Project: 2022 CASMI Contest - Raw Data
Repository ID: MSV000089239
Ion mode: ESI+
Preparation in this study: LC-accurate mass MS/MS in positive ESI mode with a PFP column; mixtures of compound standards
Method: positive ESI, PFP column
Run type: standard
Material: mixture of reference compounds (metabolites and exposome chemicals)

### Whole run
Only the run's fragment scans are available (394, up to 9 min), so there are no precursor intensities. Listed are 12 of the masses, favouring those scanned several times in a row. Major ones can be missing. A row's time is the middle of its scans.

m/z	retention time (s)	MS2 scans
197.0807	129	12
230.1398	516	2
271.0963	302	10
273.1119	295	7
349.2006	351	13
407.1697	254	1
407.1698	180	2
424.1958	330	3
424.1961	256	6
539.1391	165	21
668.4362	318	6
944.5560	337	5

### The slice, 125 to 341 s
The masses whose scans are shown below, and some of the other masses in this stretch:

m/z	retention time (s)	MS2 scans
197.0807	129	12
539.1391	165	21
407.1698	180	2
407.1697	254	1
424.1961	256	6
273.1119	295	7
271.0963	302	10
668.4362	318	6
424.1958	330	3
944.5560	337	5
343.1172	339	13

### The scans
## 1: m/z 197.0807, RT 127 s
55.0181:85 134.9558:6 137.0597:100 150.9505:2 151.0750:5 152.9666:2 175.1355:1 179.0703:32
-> Likely formula C10H12O4 ([M+H]+, ion C10H13O4+). Estimated probability 1.00.
Fragment ions:
179.0703: C10H11O3+ (H2O lost)
151.0750: C9H11O2+ (CH2O2 lost)
137.0597: C8H9O2+ (C2H4O2 lost)
55.0181: C3H3O+
Possible structures for C10H12O4 [M+H]+ (probability):
4Hydroxy3MEthoxyPhenylPropionic acid, COc1cc(CCC(=O)O)ccc1O, p=0.19
4-Methoxymelilotic acid, COc1ccc(CCC(=O)O)c(O)c1, p=0.09
other, p=0.72

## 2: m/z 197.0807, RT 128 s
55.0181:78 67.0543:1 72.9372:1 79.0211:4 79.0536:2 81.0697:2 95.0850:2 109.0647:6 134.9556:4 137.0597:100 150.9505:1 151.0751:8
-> Likely formula C10H12O4 ([M+H]+, ion C10H13O4+). Estimated probability 0.86.
Fragment ions:
151.0751: C9H11O2+ (CH2O2 lost)
137.0597: C8H9O2+ (C2H4O2 lost)
109.0647: C7H9O+ (C3H4O3 lost)
55.0181: C3H3O+

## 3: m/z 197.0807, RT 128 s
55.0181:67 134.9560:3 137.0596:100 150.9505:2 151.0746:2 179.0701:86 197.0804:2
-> Likely formula C10H12O4 ([M+H]+, ion C10H13O4+). Estimated probability 1.00. Likely class: Phenylpropanoic acids.
Fragment ions:
197.0804: precursor
179.0701: C10H11O3+ (H2O lost)
137.0596: C8H9O2+ (C2H4O2 lost)
55.0181: C3H3O+
Possible structures for C10H12O4 [M+H]+ (probability):
4Hydroxy3MEthoxyPhenylPropionic acid, COc1cc(CCC(=O)O)ccc1O, p=0.19
4-Methoxymelilotic acid, COc1ccc(CCC(=O)O)c(O)c1, p=0.09
other, p=0.72

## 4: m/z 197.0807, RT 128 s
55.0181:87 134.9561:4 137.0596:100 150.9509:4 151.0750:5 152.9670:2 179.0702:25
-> Likely formula C10H12O4 ([M+H]+, ion C10H13O4+). Estimated probability 1.00. Likely class: Phenylpropanoic acids.
Fragment ions:
179.0702: C10H11O3+ (H2O lost)
151.0750: C9H11O2+ (CH2O2 lost)
137.0596: C8H9O2+ (C2H4O2 lost)
55.0181: C3H3O+
Possible structures for C10H12O4 [M+H]+ (probability):
4Hydroxy3MEthoxyPhenylPropionic acid, COc1cc(CCC(=O)O)ccc1O, p=0.19
4-Methoxymelilotic acid, COc1ccc(CCC(=O)O)c(O)c1, p=0.09
other, p=0.72

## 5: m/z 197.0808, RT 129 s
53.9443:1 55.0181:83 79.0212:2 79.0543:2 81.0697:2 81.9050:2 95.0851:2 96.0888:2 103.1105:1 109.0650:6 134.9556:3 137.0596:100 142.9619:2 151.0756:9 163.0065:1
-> Likely formula C10H12O4 ([M+H]+, ion C10H13O4+). Estimated probability 0.97. Likely class: Phenylpropanoic acids.
Fragment ions:
151.0756: C9H11O2+ (CH2O2 lost)
137.0596: C8H9O2+ (C2H4O2 lost)
109.0650: C7H9O+ (C3H4O3 lost)
55.0181: C3H3O+
Possible structures for C10H12O4 [M+H]+ (probability):
4Hydroxy3MEthoxyPhenylPropionic acid, COc1cc(CCC(=O)O)ccc1O, p=0.19
4-Methoxymelilotic acid, COc1ccc(CCC(=O)O)c(O)c1, p=0.09
other, p=0.72

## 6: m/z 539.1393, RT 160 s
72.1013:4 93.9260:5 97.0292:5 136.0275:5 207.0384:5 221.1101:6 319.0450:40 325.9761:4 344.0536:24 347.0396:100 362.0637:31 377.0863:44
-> Likely formula C24H26O14 ([M+H]+, ion C24H27O14+). Estimated probability 0.99. Likely class: Flavonoids.
Fragment ions:
377.0863: C18H17O9+
362.0637: C17H14O9+•
347.0396: C16H11O9+
319.0450: C15H11O8+
97.0292: C5H5O2+
Possible structures for C24H26O14 [M+H]+ (probability):
Isolimocitrol 3-glucoside, COc1ccc(-c2oc3c(OC)c(O)c(OC)c(O)c3c(=O)c2OC2OC(CO)C(O)C(O)C2O)cc1O, p=0.09
COc1cc(-c2oc3c(OC)c(O)c(OC)c(O)c3c(=O)c2OC2OC(CO)C(O)C(O)C2O)ccc1O, p=0.07
other, p=0.84

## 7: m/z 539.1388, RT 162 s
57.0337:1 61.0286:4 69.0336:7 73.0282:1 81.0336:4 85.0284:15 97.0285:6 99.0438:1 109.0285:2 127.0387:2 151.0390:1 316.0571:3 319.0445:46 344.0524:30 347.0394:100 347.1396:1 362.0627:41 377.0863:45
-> Likely formula C24H26O14 ([M+H]+, ion C24H27O14+). Estimated probability 0.99. Likely class: Flavonoids.
Fragment ions:
377.0863: C18H17O9+
362.0627: C17H14O9+•
347.0394: C16H11O9+
344.0524: C17H12O8+•
319.0445: C15H11O8+
97.0285: C5H5O2+
85.0284: C4H5O2+
69.0336: C4H5O+
Possible structures for C24H26O14 [M+H]+ (probability):
Isolimocitrol 3-glucoside, COc1ccc(-c2oc3c(OC)c(O)c(OC)c(O)c3c(=O)c2OC2OC(CO)C(O)C(O)C2O)cc1O, p=0.09
COc1cc(-c2oc3c(OC)c(O)c(OC)c(O)c3c(=O)c2OC2OC(CO)C(O)C(O)C2O)ccc1O, p=0.07
other, p=0.84

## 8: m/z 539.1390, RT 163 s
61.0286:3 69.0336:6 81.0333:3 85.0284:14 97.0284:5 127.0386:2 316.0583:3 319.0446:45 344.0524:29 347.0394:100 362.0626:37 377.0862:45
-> Likely formula C24H26O14 ([M+H]+, ion C24H27O14+). Estimated probability 0.99.
Fragment ions:
377.0862: C18H17O9+
362.0626: C17H14O9+•
347.0394: C16H11O9+
344.0524: C17H12O8+•
319.0446: C15H11O8+
97.0284: C5H5O2+
85.0284: C4H5O2+
69.0336: C4H5O+
Possible structures for C24H26O14 [M+H]+ (probability):
Isolimocitrol 3-glucoside, COc1ccc(-c2oc3c(OC)c(O)c(OC)c(O)c3c(=O)c2OC2OC(CO)C(O)C(O)C2O)cc1O, p=0.09
COc1cc(-c2oc3c(OC)c(O)c(OC)c(O)c3c(=O)c2OC2OC(CO)C(O)C(O)C2O)ccc1O, p=0.07
other, p=0.84

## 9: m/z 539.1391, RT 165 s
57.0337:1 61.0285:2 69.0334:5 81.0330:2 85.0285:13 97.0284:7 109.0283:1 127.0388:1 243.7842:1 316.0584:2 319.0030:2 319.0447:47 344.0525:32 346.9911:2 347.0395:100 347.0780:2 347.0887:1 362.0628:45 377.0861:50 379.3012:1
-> Likely formula C24H26O14 ([M+H]+, ion C24H27O14+). Estimated probability 0.99. Likely class: Flavonoids.
Fragment ions:
377.0861: C18H17O9+
362.0628: C17H14O9+•
347.0395: C16H11O9+
344.0525: C17H12O8+•
319.0447: C15H11O8+
97.0284: C5H5O2+
85.0285: C4H5O2+
69.0334: C4H5O+
Possible structures for C24H26O14 [M+H]+ (probability):
Isolimocitrol 3-glucoside, COc1ccc(-c2oc3c(OC)c(O)c(OC)c(O)c3c(=O)c2OC2OC(CO)C(O)C(O)C2O)cc1O, p=0.09
COc1cc(-c2oc3c(OC)c(O)c(OC)c(O)c3c(=O)c2OC2OC(CO)C(O)C(O)C2O)ccc1O, p=0.07
other, p=0.84

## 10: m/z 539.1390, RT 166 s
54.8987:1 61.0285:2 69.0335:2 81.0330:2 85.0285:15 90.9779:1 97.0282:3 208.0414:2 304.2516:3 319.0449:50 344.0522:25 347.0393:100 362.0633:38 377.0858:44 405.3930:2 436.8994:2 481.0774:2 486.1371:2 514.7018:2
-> Likely formula C24H26O14 ([M+H]+, ion C24H27O14+). Estimated probability 0.99.
Fragment ions:
377.0858: C18H17O9+
362.0633: C17H14O9+•
347.0393: C16H11O9+
344.0522: C17H12O8+•
319.0449: C15H11O8+
85.0285: C4H5O2+
Possible structures for C24H26O14 [M+H]+ (probability):
Isolimocitrol 3-glucoside, COc1ccc(-c2oc3c(OC)c(O)c(OC)c(O)c3c(=O)c2OC2OC(CO)C(O)C(O)C2O)cc1O, p=0.09
COc1cc(-c2oc3c(OC)c(O)c(OC)c(O)c3c(=O)c2OC2OC(CO)C(O)C(O)C2O)ccc1O, p=0.07
other, p=0.84

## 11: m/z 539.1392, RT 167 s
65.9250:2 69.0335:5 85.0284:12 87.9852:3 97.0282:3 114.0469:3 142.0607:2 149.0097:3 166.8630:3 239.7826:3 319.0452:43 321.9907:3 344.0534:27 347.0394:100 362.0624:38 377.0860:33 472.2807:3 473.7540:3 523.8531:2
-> Likely formula C24H26O14 ([M+H]+, ion C24H27O14+). Estimated probability 0.99.
Fragment ions:
377.0860: C18H17O9+
362.0624: C17H14O9+•
347.0394: C16H11O9+
344.0534: C17H12O8+•
319.0452: C15H11O8+
85.0284: C4H5O2+
69.0335: C4H5O+
Possible structures for C24H26O14 [M+H]+ (probability):
Isolimocitrol 3-glucoside, COc1ccc(-c2oc3c(OC)c(O)c(OC)c(O)c3c(=O)c2OC2OC(CO)C(O)C(O)C2O)cc1O, p=0.09
COc1cc(-c2oc3c(OC)c(O)c(OC)c(O)c3c(=O)c2OC2OC(CO)C(O)C(O)C2O)ccc1O, p=0.07
other, p=0.84

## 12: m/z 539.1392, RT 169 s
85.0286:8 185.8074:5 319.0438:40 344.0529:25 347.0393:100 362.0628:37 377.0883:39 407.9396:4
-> Likely formula C24H26O14 ([M+H]+, ion C24H27O14+). Estimated probability 0.99.
Fragment ions:
362.0628: C17H14O9+•
347.0393: C16H11O9+
344.0529: C17H12O8+•
319.0438: C15H11O8+
85.0286: C4H5O2+
Possible structures for C24H26O14 [M+H]+ (probability):
Isolimocitrol 3-glucoside, COc1ccc(-c2oc3c(OC)c(O)c(OC)c(O)c3c(=O)c2OC2OC(CO)C(O)C(O)C2O)cc1O, p=0.09
COc1cc(-c2oc3c(OC)c(O)c(OC)c(O)c3c(=O)c2OC2OC(CO)C(O)C(O)C2O)ccc1O, p=0.07
other, p=0.84

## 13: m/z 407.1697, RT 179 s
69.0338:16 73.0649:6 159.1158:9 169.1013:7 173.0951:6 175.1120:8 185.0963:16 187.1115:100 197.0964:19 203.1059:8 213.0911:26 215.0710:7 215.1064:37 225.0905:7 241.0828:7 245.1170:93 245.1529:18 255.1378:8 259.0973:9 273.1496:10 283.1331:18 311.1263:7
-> Likely formula C21H26O8 ([M+H]+, ion C21H27O8+). Estimated probability 0.80.
Fragment ions:
283.1331: C18H19O3+
259.0973: C15H15O4+
255.1378: C17H19O2+
245.1529: C16H21O2+
245.1170: C15H17O3+
225.0905: C15H13O2+
215.1064: C14H15O2+
215.0710: C13H11O3+
213.0911: C14H13O2+
203.1059: C13H15O2+
197.0964: C14H13O+
187.1115: C13H15O+
185.0963: C13H13O+
175.1120: C12H15O+
173.0951: C12H13O+
169.1013: C13H13+
159.1158: C12H15+
73.0649: C4H9O+
69.0338: C4H5O+

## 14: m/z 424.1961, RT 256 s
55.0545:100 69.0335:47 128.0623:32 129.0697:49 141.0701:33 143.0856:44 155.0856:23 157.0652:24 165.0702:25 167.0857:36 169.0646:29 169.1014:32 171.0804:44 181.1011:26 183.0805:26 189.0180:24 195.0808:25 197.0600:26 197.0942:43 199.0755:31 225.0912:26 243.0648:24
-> Likely formula C21H26O8 ([M+NH4]+, ion C21H30NO8+). Estimated probability 0.79.
Fragment ions:
225.0912: C15H13O2+
199.0755: C13H11O2+
197.0600: C13H9O2+
195.0808: C14H11O+
183.0805: C13H11O+
181.1011: C14H13+
171.0804: C12H11O+
169.1014: C13H13+
169.0646: C12H9O+
167.0857: C13H11+
165.0702: C13H9+
157.0652: C11H9O+
155.0856: C12H11+
143.0856: C11H11+
141.0701: C11H9+
129.0697: C10H9+
128.0623: C10H8+•
69.0335: C4H5O+
55.0545: C4H7+

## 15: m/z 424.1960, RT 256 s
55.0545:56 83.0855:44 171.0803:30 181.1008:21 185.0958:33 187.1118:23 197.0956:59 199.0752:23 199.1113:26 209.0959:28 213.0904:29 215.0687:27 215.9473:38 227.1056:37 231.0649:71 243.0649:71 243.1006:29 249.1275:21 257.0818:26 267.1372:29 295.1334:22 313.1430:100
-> Likely formula C21H26O8 ([M+NH4]+, ion C21H30NO8+). This scan alone may not settle the call. Estimated probability 0.85.
Fragment ions:
313.1430: C19H21O4+
295.1334: C19H19O3+
267.1372: C18H19O2+
249.1275: C18H17O+
243.1006: C15H15O3+
231.0649: C13H11O4+
227.1056: C15H15O2+
213.0904: C14H13O2+
209.0959: C15H13O+
199.1113: C14H15O+
199.0752: C13H11O2+
197.0956: C14H13O+
187.1118: C13H15O+
185.0958: C13H13O+
181.1008: C14H13+
171.0803: C12H11O+
83.0855: C6H11+
55.0545: C4H7+
Possible structures for C21H26O8 [M+NH4]+ (probability):
COC1C2=C(C(=O)C3(O)OCC(C)C3(O)C2=O)C23CCCC(C)(C)C2C1OC3=O, p=0.10
other, p=0.90

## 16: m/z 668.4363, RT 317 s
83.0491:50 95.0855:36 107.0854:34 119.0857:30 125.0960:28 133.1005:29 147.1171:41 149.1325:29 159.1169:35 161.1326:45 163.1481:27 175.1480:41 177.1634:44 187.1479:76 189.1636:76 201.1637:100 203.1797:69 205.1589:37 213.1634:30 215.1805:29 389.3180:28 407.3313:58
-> Likely formula C36H58O10 ([M+NH4]+, ion C36H62NO10+). Estimated probability 0.98. Likely class: Prenol lipids.
Fragment ions:
213.1634: C16H21+
205.1589: C14H21O+
203.1797: C15H23+
201.1637: C15H21+
189.1636: C14H21+
187.1479: C14H19+
177.1634: C13H21+
175.1480: C13H19+
163.1481: C12H19+
161.1326: C12H17+
159.1169: C12H15+
149.1325: C11H17+
147.1171: C11H15+
133.1005: C10H13+
125.0960: C8H13O+
119.0857: C9H11+
107.0854: C8H11+
95.0855: C7H11+
83.0491: C5H7O+
Possible structures for C36H58O10 [M+NH4]+ (probability):
Pedunculoside, CC1CCC2(C(=O)OC3OC(CO)C(O)C(O)C3O)CCC3(C)C(=CCC4C5(C)CCC(O)C(C)(CO)C5CCC43C)C2C1(C)O, p=0.12
CC1(C)CCC2(C(=O)OC3OC(CO)C(O)C(O)C3O)CCC3(C)C(=CCC4C5(C)CC(O)C(O)C(C)(C)C5CCC43C)C2C1O, p=0.07
CC1(C)CCC2(C(=O)O)CCC3(C)C(=CCC4C5(C)CC(O)C(OC6OC(CO)C(O)C(O)C6O)C(C)(CO)C5CCC43C)C2C1, p=0.06
other, p=0.75

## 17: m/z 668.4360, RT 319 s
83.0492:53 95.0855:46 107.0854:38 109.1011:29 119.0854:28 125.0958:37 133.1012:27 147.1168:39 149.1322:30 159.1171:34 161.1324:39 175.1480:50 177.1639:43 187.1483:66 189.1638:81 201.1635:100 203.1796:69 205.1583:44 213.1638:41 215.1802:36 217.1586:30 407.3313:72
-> Likely formula C36H58O10 ([M+NH4]+, ion C36H62NO10+). Estimated probability 0.98. Likely class: Prenol lipids.
Fragment ions:
217.1586: C15H21O+
215.1802: C16H23+
213.1638: C16H21+
205.1583: C14H21O+
203.1796: C15H23+
201.1635: C15H21+
189.1638: C14H21+
187.1483: C14H19+
177.1639: C13H21+
175.1480: C13H19+
161.1324: C12H17+
159.1171: C12H15+
149.1322: C11H17+
147.1168: C11H15+
133.1012: C10H13+
125.0958: C8H13O+
119.0854: C9H11+
109.1011: C8H13+
107.0854: C8H11+
95.0855: C7H11+
83.0492: C5H7O+
Possible structures for C36H58O10 [M+NH4]+ (probability):
Pedunculoside, CC1CCC2(C(=O)OC3OC(CO)C(O)C(O)C3O)CCC3(C)C(=CCC4C5(C)CCC(O)C(C)(CO)C5CCC43C)C2C1(C)O, p=0.12
CC1(C)CCC2(C(=O)OC3OC(CO)C(O)C(O)C3O)CCC3(C)C(=CCC4C5(C)CC(O)C(O)C(C)(C)C5CCC43C)C2C1O, p=0.07
CC1(C)CCC2(C(=O)O)CCC3(C)C(=CCC4C5(C)CC(O)C(OC6OC(CO)C(O)C(O)C6O)C(C)(CO)C5CCC43C)C2C1, p=0.06
other, p=0.75

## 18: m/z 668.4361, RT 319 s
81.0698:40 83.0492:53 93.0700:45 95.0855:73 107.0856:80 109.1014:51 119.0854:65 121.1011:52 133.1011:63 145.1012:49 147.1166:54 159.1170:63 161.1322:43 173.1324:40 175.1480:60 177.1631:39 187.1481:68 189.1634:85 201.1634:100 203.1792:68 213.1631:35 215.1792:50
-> Likely formula C36H58O10 ([M+NH4]+, ion C36H62NO10+). Estimated probability 0.98. Likely class: Prenol lipids.
Fragment ions:
215.1792: C16H23+
213.1631: C16H21+
203.1792: C15H23+
201.1634: C15H21+
189.1634: C14H21+
187.1481: C14H19+
177.1631: C13H21+
175.1480: C13H19+
173.1324: C13H17+
161.1322: C12H17+
159.1170: C12H15+
147.1166: C11H15+
145.1012: C11H13+
133.1011: C10H13+
121.1011: C9H13+
119.0854: C9H11+
109.1014: C8H13+
107.0856: C8H11+
95.0855: C7H11+
93.0700: C7H9+
83.0492: C5H7O+
81.0698: C6H9+
Possible structures for C36H58O10 [M+NH4]+ (probability):
Pedunculoside, CC1CCC2(C(=O)OC3OC(CO)C(O)C(O)C3O)CCC3(C)C(=CCC4C5(C)CCC(O)C(C)(CO)C5CCC43C)C2C1(C)O, p=0.12
CC1(C)CCC2(C(=O)OC3OC(CO)C(O)C(O)C3O)CCC3(C)C(=CCC4C5(C)CC(O)C(O)C(C)(C)C5CCC43C)C2C1O, p=0.07
CC1(C)CCC2(C(=O)O)CCC3(C)C(=CCC4C5(C)CC(O)C(OC6OC(CO)C(O)C(O)C6O)C(C)(CO)C5CCC43C)C2C1, p=0.06
other, p=0.75

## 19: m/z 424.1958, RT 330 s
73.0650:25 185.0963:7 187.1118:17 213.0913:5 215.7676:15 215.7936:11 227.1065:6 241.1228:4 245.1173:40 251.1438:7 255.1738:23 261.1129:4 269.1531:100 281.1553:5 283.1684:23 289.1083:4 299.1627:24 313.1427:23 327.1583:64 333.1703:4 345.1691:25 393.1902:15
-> Candidate ion formulas, none certain: C21H30NO8+ 0.72. Assuming C21H30NO8+: assigned product ions: 345.1691 C20H25O5+, 327.1583 C20H23O4+, 313.1427 C19H21O4+, 283.1684 C19H23O2+, 269.1531 C18H21O2+, 255.1738 C18H23O+, 251.1438 C18H19O+, 245.1173 C15H17O3+, 227.1065 C15H15O2+, 213.0913 C14H13O2+, 187.1118 C13H15O+, 185.0963 C13H13O+, 73.0650 C4H9O+.

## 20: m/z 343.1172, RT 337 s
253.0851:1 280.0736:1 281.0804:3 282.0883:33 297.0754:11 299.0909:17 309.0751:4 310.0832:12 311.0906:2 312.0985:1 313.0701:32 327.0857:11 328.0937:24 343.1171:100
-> Likely formula C19H18O6 ([M+H]+, ion C19H19O6+). Estimated probability 1.00. Likely class: Flavonoids.
Fragment ions:
343.1171: precursor
328.0937: C18H16O6+•
327.0857: C18H15O6+ (CH4 lost)
313.0701: C17H13O6+ (C2H6 lost)
311.0906: C18H15O5+ (CH4O lost)
310.0832: C18H14O5+•
309.0751: C18H13O5+
299.0909: C17H15O5+ (C2H4O lost)
297.0754: C17H13O5+ (C2H6O lost)
282.0883: C17H14O4+•
281.0804: C17H13O4+ (C2H6O2 lost)
Possible structures for C19H18O6 [M+H]+ (probability):
zapotin, COc1cccc(OC)c1-c1cc(=O)c2c(OC)c(OC)ccc2o1, p=0.11
other, p=0.89

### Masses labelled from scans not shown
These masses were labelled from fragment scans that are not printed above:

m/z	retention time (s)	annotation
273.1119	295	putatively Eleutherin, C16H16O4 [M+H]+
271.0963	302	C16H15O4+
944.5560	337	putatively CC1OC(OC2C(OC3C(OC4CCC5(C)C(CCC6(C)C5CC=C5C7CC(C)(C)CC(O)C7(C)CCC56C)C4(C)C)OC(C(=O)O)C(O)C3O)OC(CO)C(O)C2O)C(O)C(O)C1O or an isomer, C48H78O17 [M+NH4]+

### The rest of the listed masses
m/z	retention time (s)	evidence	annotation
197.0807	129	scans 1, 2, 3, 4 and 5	probably C10H12O4 [M+H]+
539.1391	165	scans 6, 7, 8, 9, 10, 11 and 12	probably C24H26O14 [M+H]+
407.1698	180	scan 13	probably C21H26O8 [M+H]+
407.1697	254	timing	probably [M+H]+ of the molecule that gives 424.1961 (C21H26O8)
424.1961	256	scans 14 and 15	probably C21H26O8 [M+NH4]+
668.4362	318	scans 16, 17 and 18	probably C36H58O10 [M+NH4]+
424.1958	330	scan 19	unlabelled
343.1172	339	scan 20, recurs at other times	probably C19H18O6 [M+H]+ (perhaps background, or a peak's tail)

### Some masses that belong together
- At 256 s, 2 masses probably come from one molecule, C21H26O8: 424.1961 [M+NH4]+ and 407.1697 [M+H]+.